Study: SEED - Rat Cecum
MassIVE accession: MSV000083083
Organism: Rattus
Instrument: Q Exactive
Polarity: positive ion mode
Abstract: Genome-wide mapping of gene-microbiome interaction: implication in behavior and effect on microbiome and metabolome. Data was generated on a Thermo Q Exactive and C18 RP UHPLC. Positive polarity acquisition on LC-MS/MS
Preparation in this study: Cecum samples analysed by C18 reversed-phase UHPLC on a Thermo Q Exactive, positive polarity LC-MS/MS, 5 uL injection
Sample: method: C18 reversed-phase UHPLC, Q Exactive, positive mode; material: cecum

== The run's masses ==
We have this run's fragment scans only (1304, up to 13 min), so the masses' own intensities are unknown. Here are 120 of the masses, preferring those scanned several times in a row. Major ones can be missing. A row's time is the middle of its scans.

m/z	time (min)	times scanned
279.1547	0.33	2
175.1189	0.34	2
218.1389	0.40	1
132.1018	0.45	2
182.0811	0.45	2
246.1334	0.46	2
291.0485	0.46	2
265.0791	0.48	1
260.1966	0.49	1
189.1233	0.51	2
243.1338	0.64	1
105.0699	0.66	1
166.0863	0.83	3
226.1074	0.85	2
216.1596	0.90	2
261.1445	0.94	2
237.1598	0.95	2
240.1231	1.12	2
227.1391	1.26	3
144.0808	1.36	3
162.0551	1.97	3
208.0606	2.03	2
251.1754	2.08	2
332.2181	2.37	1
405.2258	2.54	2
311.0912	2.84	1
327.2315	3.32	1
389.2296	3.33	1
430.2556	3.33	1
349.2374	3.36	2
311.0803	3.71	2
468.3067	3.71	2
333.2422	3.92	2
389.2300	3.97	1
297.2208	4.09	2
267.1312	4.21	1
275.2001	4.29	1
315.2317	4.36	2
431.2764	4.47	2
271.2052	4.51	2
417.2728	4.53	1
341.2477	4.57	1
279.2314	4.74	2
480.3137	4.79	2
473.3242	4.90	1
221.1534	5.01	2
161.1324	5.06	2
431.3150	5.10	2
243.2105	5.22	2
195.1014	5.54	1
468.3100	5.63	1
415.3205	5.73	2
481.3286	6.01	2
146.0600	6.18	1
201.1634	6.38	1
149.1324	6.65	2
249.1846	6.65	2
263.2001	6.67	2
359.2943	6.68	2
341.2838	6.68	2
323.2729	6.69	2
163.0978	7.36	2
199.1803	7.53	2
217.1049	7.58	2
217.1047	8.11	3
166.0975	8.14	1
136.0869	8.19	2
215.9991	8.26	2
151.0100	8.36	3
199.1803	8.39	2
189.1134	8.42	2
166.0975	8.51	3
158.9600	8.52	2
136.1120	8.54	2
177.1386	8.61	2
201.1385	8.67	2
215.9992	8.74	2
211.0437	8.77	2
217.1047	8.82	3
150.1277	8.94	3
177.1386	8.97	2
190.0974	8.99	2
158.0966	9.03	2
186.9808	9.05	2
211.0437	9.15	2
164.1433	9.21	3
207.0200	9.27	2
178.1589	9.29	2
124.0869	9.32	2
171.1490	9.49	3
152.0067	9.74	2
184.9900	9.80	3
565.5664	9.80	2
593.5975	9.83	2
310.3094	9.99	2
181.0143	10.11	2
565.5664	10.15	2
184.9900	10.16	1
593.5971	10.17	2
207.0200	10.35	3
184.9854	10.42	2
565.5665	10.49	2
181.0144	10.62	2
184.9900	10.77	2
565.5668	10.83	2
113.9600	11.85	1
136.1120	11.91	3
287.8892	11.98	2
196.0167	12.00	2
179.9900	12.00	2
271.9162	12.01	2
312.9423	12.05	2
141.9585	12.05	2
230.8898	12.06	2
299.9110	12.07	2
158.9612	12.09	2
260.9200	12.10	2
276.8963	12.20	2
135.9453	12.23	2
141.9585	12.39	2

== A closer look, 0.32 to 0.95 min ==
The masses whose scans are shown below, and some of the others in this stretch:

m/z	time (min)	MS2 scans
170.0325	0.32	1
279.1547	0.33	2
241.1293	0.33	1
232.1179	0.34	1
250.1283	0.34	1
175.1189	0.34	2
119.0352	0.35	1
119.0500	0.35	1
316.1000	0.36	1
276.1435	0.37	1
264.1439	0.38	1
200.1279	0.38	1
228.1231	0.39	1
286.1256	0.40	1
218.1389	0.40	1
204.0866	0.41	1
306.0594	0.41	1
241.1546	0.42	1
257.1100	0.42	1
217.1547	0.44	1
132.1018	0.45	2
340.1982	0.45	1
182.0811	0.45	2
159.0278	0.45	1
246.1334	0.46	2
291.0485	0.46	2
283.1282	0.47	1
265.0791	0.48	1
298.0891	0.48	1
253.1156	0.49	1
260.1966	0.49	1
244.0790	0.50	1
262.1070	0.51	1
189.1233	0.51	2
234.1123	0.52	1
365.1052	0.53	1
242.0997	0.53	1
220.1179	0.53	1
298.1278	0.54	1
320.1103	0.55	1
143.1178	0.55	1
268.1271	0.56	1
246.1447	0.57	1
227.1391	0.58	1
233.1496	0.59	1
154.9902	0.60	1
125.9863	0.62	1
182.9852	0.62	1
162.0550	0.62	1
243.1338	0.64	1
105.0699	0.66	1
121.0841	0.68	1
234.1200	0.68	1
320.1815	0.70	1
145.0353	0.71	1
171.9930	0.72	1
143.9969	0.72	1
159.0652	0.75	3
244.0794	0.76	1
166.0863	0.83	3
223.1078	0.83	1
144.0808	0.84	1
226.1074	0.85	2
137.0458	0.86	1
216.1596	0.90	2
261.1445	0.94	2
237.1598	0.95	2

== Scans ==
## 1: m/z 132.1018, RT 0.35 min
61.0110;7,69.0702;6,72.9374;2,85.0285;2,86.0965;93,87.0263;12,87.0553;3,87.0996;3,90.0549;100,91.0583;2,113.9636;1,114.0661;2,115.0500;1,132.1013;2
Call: Tentatively Leucine, CC(C)CC(N)C(=O)O or a related isomer (C6H13NO2, [M+H]+). (p = 0.54). Likely class: Carboxylic acids and derivatives.
Assigned peaks:
132.1013: precursor
90.0549: C3H8NO2+ (C3H6 lost)
86.0965: C5H12N+ (CH2O2 lost)
69.0702: C5H9+ (CH5NO2 lost)

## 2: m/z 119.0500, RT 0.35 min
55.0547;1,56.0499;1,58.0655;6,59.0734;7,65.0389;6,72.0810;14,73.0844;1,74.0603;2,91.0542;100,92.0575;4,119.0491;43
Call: Precursor loses CO to 91.0542. By mass alone: 91.0542 C7H7+, 72.0810 C4H10N+, 65.0389 C5H5+, 58.0655 C3H8N+. No formula scored well. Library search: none.

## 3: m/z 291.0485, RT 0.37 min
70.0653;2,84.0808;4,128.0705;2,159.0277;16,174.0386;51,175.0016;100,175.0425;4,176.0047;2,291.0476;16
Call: Tentative formulas, best first: C8H12N4O6P+ 0.32. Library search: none.

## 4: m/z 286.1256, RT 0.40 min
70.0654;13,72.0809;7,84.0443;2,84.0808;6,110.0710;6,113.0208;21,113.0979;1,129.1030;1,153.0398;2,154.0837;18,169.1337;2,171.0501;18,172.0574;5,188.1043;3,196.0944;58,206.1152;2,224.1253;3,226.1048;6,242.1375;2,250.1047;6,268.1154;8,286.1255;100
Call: Likely formula C11H21NO6 ([M+Na]+, ion C11H21NNaO6+). (p = 0.71). Likely class: Carboxylic acids and derivatives.
Assigned peaks:
286.1255: precursor
268.1154: C11H19NNaO5+ (H2O lost)
226.1048: C9H17NNaO4+ (C2H4O2 lost)
224.1253: C10H19NNaO3+ (CH2O3 lost)
196.0944: C8H15NNaO3+ (C3H6O3 lost)
172.0574: C5H11NNaO4+ (C6H10O2 lost)
154.0837: C6H13NNaO2+ (C5H8O4 lost)
113.0208: C3H6NaO3+ (C8H15NO3 lost)
84.0808: C5H10N+
72.0809: C4H10N+
70.0654: C4H8N+

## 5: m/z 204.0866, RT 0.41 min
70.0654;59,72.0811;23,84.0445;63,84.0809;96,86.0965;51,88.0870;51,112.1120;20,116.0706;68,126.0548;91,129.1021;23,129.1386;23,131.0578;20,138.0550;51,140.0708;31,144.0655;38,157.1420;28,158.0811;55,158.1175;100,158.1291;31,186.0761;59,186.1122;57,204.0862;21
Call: Ion formula C8H14NO5+; adduct and structure open. (p = 1.00).
Assigned peaks:
204.0862: precursor
186.0761: C8H12NO4+ (H2O lost)
158.0811: C7H12NO3+ (CH2O2 lost)
144.0655: C6H10NO3+ (C2H4O2 lost)
140.0708: C7H10NO2+ (CH2O2 + H2O lost)
138.0550: C7H8NO2+
126.0548: C6H8NO2+ (C2H6O3 lost)
116.0706: C5H10NO2+ (C3H4O3 lost)
86.0965: C5H12N+ (C3H2O5 lost)
84.0809: C5H10N+ (C3H4O5 lost)
84.0445: C4H6NO+ (C4H8O4 lost)
72.0811: C4H10N+ (C4H4O5 lost)
70.0654: C4H8N+ (C4H6O5 lost)

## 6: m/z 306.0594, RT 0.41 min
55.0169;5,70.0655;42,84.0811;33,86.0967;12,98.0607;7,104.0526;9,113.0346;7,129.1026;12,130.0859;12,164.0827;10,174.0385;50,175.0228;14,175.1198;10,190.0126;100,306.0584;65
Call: Best ion formula, uncertain: C10H13KN5O4+. This ion alone may not settle the call. (p = 0.61).
Assigned peaks:
306.0584: precursor
164.0827: C8H10N3O+ (C2H3KN2O3 lost)
130.0859: C6H12NO2+ (C4HKN4O2 lost)
113.0346: C4H5N2O2+ (C6H8KN3O2 lost)
98.0607: C5H8NO+
84.0811: C5H10N+
70.0655: C4H8N+

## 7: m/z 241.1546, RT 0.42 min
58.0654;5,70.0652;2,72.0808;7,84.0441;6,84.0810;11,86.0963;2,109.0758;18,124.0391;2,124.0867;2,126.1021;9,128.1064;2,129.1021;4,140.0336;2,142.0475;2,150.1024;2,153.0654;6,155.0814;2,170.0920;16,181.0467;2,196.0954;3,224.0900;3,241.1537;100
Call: Best ion formula, uncertain: C12H21N2O3+. This scan alone may not settle the call. (p = 0.77).
Assigned peaks:
241.1537: precursor
155.0814: C7H11N2O2+ (C5H10O lost)
153.0654: C7H9N2O2+ (C5H12O lost)
140.0336: C6H6NO3+ (C6H15N lost)
129.1021: C6H13N2O+ (C6H8O2 lost)
124.0391: C6H6NO2+ (C6H15NO lost)
109.0758: C6H9N2+ (C6H12O3 lost)
86.0963: C5H12N+ (C7H9NO3 lost)
84.0810: C5H10N+ (C7H11NO3 lost)
84.0441: C4H6NO+ (C8H15NO2 lost)
72.0808: C4H10N+ (C8H11NO3 lost)
70.0652: C4H8N+ (C8H13NO3 lost)
58.0654: C3H8N+ (C9H13NO3 lost)

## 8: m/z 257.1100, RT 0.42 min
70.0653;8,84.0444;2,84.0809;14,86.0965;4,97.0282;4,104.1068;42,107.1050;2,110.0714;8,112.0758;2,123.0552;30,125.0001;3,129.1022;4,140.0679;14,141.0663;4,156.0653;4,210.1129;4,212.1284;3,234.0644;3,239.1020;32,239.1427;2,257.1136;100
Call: By mass alone: 129.1022 C6H13N2O+, 112.0758 C6H10NO+, 104.1068 C5H14NO+, 86.0965 C5H12N+, 84.0809 C5H10N+, 84.0444 C4H6NO+, 70.0653 C4H8N+. No formula scored well. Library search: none.

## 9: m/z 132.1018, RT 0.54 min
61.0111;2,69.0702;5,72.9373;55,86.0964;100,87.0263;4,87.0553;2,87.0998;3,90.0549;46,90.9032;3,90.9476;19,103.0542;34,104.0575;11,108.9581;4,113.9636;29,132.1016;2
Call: Likely formula C6H13NO2 ([M+H]+, ion C6H14NO2+).

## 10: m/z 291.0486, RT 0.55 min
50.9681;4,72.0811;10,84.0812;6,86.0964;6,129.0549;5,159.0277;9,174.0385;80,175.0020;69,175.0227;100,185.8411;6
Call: By mass alone: 86.0964 C5H12N+, 84.0812 C5H10N+, 72.0811 C4H10N+. Tentative formulas, best first: C8H12N4O6P+ 0.36. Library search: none.

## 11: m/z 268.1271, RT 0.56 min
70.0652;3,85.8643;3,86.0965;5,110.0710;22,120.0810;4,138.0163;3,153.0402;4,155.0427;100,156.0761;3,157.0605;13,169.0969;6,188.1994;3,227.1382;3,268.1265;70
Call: Likely formula C10H19N3O4 ([M+Na]+, ion C10H19N3NaO4+). (p = 0.74). Likely class: Carboxylic acids and derivatives.
Assigned peaks:
268.1265: precursor
169.0969: C8H13N2O2+ (C2H6NNaO2 lost)
157.0605: C6H9N2O3+ (C4H10NNaO lost)
155.0427: C4H8N2NaO3+ (C6H11NO lost)
110.0710: C5H8N3+ (C5H11NaO4 lost)
86.0965: C5H12N+ (C5H7N2NaO4 lost)

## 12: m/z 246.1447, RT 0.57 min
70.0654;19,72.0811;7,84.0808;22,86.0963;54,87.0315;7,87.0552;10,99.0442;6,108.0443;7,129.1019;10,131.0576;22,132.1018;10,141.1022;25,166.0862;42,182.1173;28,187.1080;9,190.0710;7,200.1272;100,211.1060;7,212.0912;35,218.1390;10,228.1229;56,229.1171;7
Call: Elutes with scan 11, and the two masses fit one molecule, C10H19N3O4, as [M+Na]+ there and [M+H]+ here. So this ion is probably C10H20N3O4+.

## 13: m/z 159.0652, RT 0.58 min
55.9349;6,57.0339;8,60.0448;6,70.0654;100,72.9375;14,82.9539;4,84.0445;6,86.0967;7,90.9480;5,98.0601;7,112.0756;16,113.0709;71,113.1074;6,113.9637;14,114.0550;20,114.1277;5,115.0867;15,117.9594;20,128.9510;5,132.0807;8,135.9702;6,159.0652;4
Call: By mass alone: 114.0550 C5H8NO2+, 113.0709 C5H9N2O+, 98.0601 C5H8NO+, 84.0445 C4H6NO+, 57.0339 C3H5O+. No formula scored well. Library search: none.

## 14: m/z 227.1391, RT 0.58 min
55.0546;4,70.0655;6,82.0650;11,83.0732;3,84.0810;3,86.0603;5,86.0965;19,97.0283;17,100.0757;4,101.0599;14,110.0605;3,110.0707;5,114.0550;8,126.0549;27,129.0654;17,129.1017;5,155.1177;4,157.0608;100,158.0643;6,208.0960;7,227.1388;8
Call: [M+H]+ of C11H18N2O3; best candidate, uncertain: pentobarbital, CCCC(C)C1(CC)C(=O)NC(=O)NC1=O. (p = 0.60).
Assigned peaks:
227.1388: precursor
157.0608: C6H9N2O3+ (C5H10 lost)
155.1177: C8H15N2O+ (C3H4O2 lost)
129.1017: C6H13N2O+ (C5H6O2 lost)
129.0654: C5H9N2O2+ (C6H10O lost)
126.0549: C6H8NO2+ (C5H11NO lost)
114.0550: C5H8NO2+ (C6H11NO lost)
101.0599: C5H9O2+ (C6H10N2O lost)
97.0283: C5H5O2+ (C6H14N2O lost)
86.0965: C5H12N+ (C6H7NO3 lost)
86.0603: C4H8NO+ (C7H11NO2 lost)
82.0650: C5H8N+ (C6H11NO3 lost)
70.0655: C4H8N+ (C7H11NO3 lost)
Possible structures for C11H18N2O3 [M+H]+ (probability):
pentobarbital, CCCC(C)C1(CC)C(=O)NC(=O)NC1=O: 0.60
Amobarbital, CCC1(CCC(C)C)C(=O)N=C(O)NC1=O: 0.14
5-ethyl-5-pentan-3-yl-1,3-diazinane-2,4,6-trione, CCC(CC)C1(CC)C(=O)NC(=O)NC1=O: 0.08
other: 0.18

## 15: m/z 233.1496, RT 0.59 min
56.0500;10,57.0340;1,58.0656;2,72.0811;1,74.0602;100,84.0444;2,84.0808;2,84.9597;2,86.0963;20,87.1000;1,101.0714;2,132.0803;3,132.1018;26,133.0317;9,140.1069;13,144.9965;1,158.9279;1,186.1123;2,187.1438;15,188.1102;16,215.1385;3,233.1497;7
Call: Likely formula C10H20N2O4 ([M+H]+, ion C10H21N2O4+). (p = 0.97). Likely class: Carboxylic acids and derivatives.
Assigned peaks:
233.1497: precursor
187.1438: C9H19N2O2+ (CH2O2 lost)
140.1069: C8H14NO+ (C2H7NO3 lost)
132.1018: C6H14NO2+ (C4H7NO2 lost)
86.0963: C5H12N+ (C5H9NO4 lost)
74.0602: C3H8NO+ (C7H13NO3 lost)
56.0500: C3H6N+ (C7H15NO4 lost)

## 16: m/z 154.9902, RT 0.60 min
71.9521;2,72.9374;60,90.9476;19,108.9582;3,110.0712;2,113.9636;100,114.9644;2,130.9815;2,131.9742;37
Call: Likely inorganic or metal-containing ion. (p = 0.80)

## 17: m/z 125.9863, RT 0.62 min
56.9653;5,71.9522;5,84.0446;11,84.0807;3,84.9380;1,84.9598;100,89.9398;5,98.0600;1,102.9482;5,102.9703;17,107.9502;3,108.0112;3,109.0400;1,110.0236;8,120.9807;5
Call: Reads as calcium adduct ion (CaC3H4NO2+). (p = 0.65)

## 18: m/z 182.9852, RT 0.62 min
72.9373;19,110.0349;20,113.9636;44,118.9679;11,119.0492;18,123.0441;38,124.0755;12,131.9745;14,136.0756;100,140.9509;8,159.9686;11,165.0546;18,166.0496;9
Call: Reads as iron adduct ion (FeC5H7N2O2+). This scan alone may not settle the call. (p = 0.76)

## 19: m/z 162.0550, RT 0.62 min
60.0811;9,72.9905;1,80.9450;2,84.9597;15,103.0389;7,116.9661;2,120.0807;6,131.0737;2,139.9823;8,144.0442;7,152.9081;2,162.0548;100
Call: Ion formula C9H8NO2+; adduct and structure open.

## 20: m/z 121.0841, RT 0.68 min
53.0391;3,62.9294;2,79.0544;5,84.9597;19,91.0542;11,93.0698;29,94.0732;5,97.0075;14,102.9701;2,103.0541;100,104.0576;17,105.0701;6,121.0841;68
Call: Ion formula C8H10N+; adduct and structure open. What was isolated is the M+1 isotope of that ion. (p = 0.98)

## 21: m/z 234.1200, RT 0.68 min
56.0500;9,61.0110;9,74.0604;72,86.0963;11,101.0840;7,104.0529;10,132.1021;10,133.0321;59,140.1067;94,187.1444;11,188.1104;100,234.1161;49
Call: By mass alone: 140.1067 C8H14NO+, 132.1021 C6H14NO2+, 86.0963 C5H12N+, 74.0604 C3H8NO+, 56.0500 C3H6N+. No formula scored well. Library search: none.

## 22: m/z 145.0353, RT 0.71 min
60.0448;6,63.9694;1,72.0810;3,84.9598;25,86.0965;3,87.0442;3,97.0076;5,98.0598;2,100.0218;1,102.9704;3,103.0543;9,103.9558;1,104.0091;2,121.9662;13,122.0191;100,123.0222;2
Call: No formula scored well. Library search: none.

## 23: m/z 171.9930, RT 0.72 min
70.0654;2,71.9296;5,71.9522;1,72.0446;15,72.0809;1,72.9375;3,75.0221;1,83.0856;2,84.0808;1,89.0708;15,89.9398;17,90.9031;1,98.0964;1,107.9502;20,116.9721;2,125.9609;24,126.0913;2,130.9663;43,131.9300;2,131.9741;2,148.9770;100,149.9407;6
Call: Likely inorganic or metal-containing ion. (p = 0.80)

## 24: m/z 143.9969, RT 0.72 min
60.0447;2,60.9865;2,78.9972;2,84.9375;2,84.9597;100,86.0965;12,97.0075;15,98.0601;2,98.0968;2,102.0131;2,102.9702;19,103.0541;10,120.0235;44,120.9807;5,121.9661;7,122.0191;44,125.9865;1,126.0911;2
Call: Likely inorganic or metal-containing ion. This scan alone may not settle the call. (p = 0.78)

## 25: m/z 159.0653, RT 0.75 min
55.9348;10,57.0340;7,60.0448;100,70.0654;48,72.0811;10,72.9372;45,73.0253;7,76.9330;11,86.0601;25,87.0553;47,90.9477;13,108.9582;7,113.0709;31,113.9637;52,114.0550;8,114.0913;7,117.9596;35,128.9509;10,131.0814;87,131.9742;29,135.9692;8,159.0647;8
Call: By mass alone: 114.0550 C5H8NO2+, 113.0709 C5H9N2O+, 87.0553 C3H7N2O+, 86.0601 C4H8NO+, 57.0340 C3H5O+. No formula scored well. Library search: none.

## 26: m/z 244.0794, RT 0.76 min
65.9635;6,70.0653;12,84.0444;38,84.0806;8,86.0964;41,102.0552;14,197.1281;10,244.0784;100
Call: Best ion formula, uncertain: C8H15NNaO6+. This scan alone may not settle the call. (p = 0.65).
Assigned peaks:
244.0784: precursor
102.0552: C4H8NO2+ (C4H7NaO4 lost)
86.0964: C5H12N+ (C3H3NaO6 lost)
84.0806: C5H10N+ (C3H5NaO6 lost)
84.0444: C4H6NO+ (C4H9NaO5 lost)
70.0653: C4H8N+ (C4H7NaO6 lost)

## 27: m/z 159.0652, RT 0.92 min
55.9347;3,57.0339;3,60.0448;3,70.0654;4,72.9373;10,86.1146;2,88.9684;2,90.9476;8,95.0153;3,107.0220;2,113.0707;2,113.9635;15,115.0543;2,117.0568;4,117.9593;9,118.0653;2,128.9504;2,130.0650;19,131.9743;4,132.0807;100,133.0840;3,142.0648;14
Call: Best ion formula, uncertain: C7H11O4+. This scan alone may not settle the call.

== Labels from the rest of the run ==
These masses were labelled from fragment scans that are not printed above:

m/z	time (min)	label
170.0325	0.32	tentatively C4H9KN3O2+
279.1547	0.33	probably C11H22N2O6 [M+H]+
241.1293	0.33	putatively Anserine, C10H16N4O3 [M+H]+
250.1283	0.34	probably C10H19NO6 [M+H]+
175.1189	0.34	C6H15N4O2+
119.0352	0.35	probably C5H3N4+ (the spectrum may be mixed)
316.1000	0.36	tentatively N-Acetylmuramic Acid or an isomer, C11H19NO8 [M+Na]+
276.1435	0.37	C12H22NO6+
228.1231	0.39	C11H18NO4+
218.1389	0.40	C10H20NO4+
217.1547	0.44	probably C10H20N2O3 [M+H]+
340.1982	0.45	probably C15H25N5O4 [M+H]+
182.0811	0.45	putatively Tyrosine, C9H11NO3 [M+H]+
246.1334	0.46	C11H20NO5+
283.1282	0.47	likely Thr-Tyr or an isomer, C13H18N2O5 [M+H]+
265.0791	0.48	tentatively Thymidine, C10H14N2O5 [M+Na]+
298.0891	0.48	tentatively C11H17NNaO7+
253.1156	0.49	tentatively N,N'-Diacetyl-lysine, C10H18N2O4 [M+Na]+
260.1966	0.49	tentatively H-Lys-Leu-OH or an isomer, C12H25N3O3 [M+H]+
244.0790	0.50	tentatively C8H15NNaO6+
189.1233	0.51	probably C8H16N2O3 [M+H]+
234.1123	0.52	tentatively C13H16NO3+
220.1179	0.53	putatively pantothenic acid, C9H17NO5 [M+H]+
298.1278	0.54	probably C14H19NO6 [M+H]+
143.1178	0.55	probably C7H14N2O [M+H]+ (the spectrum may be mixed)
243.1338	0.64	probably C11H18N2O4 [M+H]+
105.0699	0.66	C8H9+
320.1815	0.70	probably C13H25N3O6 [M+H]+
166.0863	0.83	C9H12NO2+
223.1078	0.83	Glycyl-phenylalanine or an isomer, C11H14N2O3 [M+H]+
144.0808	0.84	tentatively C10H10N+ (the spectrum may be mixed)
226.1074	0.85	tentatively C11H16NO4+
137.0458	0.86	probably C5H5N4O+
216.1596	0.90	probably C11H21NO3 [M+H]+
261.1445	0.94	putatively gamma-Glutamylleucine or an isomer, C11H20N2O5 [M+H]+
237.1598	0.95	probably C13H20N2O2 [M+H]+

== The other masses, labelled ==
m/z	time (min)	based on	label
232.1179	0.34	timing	probably [M+H-H2O]+ of the molecule that gives 250.1283 (C10H19NO6)
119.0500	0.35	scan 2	unknown
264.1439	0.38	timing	probably [M+H]+ of the molecule that gives 286.1256 (C11H21NO6)
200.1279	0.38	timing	probably [M+H-NH3]+ of the molecule that gives 217.1547 (C10H20N2O3)
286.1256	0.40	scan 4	probably C11H21NO6 [M+Na]+
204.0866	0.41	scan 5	C8H14NO5+
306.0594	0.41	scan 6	tentatively C10H13KN5O4+
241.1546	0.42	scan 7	tentatively C12H21N2O3+
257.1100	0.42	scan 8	unknown
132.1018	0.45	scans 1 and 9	tentatively Leucine or an isomer, C6H13NO2 [M+H]+
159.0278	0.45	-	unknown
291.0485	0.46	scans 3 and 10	unknown
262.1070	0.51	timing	probably [M+H-2H2O]+ of the molecule that gives 298.1278 (C14H19NO6)
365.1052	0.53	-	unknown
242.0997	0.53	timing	probably [M+Na]+ of the molecule that gives 220.1179 (putatively pantothenic acid)
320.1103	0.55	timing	probably [M+Na]+ of the molecule that gives 298.1278 (C14H19NO6)
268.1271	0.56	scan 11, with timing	probably [M+Na]+ of the molecule that gives 246.1447 (C10H19N3O4)
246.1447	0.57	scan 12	probably C10H19N3O4 [M+H]+
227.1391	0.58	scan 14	tentatively pentobarbital, C11H18N2O3 [M+H]+
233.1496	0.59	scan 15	probably C10H20N2O4 [M+H]+
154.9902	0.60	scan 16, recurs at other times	probably an inorganic or metal-containing ion (perhaps background, or a peak's tail)
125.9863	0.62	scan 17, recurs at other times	probably a calcium adduct ion (perhaps background, or a peak's tail)
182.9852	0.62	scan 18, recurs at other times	probably an iron adduct ion (perhaps background, or a peak's tail)
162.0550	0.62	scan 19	probably C9H8NO2+
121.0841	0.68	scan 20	perhaps an isotope peak of C8H10N+
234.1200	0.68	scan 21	unknown
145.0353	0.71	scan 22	unknown
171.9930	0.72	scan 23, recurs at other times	probably an inorganic or metal-containing ion (perhaps background, or a peak's tail)
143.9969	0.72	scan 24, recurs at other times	probably an inorganic or metal-containing ion (perhaps background, or a peak's tail)
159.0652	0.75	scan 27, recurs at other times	tentatively C7H11O4+ (perhaps background, or a peak's tail)
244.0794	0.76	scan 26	tentatively C8H15NNaO6+

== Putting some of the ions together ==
- At 0.34 min, 2 masses probably come from one molecule, C10H19NO6: 250.1283 [M+H]+ and 232.1179 [M+H-H2O]+.
- At 0.40 min, 2 masses probably come from one molecule, C11H21NO6: 286.1256 [M+Na]+ and 264.1439 [M+H]+.
- At 0.44 min, 2 masses probably come from one molecule, C10H20N2O3: 217.1547 [M+H]+ and 200.1279 [M+H-NH3]+.
- At 0.53 min, 2 masses probably come from one molecule, putatively pantothenic acid (C9H17NO5): 220.1179 [M+H]+ and 242.0997 [M+Na]+.
- At 0.54 min, 3 masses probably come from one molecule, C14H19NO6: 298.1278 [M+H]+, 320.1103 [M+Na]+ and 262.1070 [M+H-2H2O]+.
- At 0.57 min, 2 masses probably come from one molecule, C10H19N3O4: 246.1447 [M+H]+ and 268.1271 [M+Na]+.